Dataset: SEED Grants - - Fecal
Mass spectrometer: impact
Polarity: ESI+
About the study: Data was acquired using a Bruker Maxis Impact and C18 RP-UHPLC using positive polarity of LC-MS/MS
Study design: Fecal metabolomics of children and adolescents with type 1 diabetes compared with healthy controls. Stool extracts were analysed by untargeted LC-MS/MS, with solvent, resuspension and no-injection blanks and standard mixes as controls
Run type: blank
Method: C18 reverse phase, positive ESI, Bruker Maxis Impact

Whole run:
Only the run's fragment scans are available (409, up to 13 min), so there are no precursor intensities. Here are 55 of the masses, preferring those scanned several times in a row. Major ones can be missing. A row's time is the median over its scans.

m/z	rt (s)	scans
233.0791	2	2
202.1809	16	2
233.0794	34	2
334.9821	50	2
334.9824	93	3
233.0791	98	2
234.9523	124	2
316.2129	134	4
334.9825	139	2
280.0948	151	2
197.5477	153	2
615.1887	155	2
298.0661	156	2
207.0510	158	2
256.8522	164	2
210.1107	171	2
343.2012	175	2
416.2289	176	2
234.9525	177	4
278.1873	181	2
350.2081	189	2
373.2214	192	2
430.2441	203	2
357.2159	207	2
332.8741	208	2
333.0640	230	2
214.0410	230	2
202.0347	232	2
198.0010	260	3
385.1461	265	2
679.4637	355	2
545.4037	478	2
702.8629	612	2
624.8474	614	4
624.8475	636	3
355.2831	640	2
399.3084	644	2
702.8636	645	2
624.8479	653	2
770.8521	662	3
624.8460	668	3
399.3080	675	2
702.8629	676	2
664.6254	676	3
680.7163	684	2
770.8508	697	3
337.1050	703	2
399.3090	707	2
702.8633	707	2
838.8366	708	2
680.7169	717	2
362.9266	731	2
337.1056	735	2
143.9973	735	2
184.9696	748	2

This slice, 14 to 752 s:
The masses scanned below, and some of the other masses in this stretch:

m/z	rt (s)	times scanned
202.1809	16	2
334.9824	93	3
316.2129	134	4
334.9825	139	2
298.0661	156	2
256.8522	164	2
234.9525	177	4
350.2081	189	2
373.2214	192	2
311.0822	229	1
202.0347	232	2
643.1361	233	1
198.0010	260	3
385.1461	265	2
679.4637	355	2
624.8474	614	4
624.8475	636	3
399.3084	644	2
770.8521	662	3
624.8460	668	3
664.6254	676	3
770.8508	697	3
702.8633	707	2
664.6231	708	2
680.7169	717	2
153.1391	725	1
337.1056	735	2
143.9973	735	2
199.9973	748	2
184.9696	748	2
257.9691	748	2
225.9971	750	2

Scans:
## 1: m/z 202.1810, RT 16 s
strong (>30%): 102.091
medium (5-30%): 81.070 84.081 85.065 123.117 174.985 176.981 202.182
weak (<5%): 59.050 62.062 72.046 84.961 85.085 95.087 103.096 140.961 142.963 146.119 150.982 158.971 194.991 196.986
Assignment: [M+H]+ of C11H23NO2. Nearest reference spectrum 4-Hydroxy-1-(2-hydroxyethyl)-2,2,6,6-tetramethylpiperidine, CC1(C)CC(O)CC(C)(C)N1CCO; the fit is partial, so an isomer is as likely.

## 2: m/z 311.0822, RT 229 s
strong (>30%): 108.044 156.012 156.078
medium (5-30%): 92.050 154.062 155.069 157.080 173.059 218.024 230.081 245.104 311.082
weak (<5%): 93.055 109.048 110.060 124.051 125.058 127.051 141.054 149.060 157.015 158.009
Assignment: Assigned ions: 156.078 C6H10N3O2+, 156.012 C6H6NO2S+, 108.044 C6H6NO+, 92.050 C6H6N+. Ion formula C12H15N4O4S+; adduct and structure open. Estimated probability 1.00. Likely class: Benzene and substituted derivatives.

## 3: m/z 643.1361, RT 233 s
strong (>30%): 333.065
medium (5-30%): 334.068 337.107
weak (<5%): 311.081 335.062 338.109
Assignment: Ion formula C24H28N8NaO8S2+; adduct and structure open. Estimated probability 0.98.

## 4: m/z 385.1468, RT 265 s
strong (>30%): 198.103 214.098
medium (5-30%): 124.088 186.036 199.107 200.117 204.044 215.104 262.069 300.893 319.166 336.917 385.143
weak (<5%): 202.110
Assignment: C18H21N6O2S+; most likely C18H20N6O2S as [M+H]+. No structure assigned. Estimated probability 0.96.
Possible structures for C18H20N6O2S [M+H]+ (probability):
  Cc1cc(C)nc(Nc2ccc(S(=O)(=O)Nc3nc(C)cc(C)n3)cc2)n1 (in silico) (23%)
  none of these (77%)

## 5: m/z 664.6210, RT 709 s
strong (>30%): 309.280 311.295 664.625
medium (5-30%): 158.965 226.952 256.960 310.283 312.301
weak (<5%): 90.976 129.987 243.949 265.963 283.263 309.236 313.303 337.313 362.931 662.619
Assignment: C42H82NO4+; most likely C42H82NO4 as [M]+. No structure assigned. Estimated probability 0.91.
Possible structures for C42H82NO4 [M]+ (probability):
  CCCCCCCCC=CCCCCCCCC(=O)OCC[N+](C)(C)CCOC(=O)CCCCCCCCCCCCCCCCC (in silico) (20%)
  none of these (80%)

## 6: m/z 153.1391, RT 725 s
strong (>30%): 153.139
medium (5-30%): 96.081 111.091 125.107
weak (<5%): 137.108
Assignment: Ion formula C9H17N2+; adduct and structure open. Estimated probability 1.00. Likely class: Azepanes.

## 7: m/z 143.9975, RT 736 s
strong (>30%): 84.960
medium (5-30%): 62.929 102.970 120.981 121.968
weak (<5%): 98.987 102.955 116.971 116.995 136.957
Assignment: Likely inorganic or metal-containing ion. Estimated probability 0.80.

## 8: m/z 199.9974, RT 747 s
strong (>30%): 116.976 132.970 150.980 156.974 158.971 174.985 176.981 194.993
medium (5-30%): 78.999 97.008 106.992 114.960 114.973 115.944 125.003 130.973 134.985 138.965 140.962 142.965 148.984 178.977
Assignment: Likely inorganic or metal-containing ion. Estimated probability 0.80.

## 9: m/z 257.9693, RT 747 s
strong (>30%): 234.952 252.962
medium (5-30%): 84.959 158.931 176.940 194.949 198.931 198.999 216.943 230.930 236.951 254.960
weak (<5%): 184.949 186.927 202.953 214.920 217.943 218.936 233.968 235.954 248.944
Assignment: Likely inorganic or metal-containing ion. Estimated probability 0.80.

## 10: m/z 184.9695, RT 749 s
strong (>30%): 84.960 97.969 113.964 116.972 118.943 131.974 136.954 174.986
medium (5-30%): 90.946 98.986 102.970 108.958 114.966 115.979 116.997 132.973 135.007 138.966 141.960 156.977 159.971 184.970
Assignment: Likely inorganic or metal-containing ion. Estimated probability 0.80.

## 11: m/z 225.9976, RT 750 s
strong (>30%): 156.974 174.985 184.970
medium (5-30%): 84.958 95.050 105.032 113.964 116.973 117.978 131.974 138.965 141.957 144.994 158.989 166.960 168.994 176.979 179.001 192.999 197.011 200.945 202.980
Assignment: Likely inorganic or metal-containing ion. Estimated probability 0.80.

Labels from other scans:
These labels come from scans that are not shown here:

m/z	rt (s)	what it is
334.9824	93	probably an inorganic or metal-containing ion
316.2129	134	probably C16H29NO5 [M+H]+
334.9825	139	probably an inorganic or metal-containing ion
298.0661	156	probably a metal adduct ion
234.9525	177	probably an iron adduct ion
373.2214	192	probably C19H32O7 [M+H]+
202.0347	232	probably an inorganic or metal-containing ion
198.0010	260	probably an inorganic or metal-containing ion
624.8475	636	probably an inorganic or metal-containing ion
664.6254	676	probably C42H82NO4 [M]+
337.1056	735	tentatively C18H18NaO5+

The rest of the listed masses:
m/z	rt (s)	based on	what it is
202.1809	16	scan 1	tentatively 4-Hydroxy-1-(2-hydroxyethyl)-2,2,6,6-tetramethylpiperidine or an isomer, C11H23NO2 [M+H]+, usually a lab contaminant
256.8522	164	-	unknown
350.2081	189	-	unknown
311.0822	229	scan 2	C12H15N4O4S+
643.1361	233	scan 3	C24H28N8NaO8S2+
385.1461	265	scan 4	probably C18H20N6O2S [M+H]+
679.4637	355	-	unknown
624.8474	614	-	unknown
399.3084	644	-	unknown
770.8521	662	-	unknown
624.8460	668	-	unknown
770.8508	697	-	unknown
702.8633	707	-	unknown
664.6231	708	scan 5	probably C42H82NO4 [M]+
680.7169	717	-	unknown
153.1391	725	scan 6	C9H17N2+
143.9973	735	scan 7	probably an inorganic or metal-containing ion
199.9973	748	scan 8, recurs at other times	probably an inorganic or metal-containing ion (perhaps background, or a peak's tail)
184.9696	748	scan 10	probably an inorganic or metal-containing ion
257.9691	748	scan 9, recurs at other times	probably an inorganic or metal-containing ion (perhaps background, or a peak's tail)
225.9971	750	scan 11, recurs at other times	probably an inorganic or metal-containing ion (perhaps background, or a peak's tail)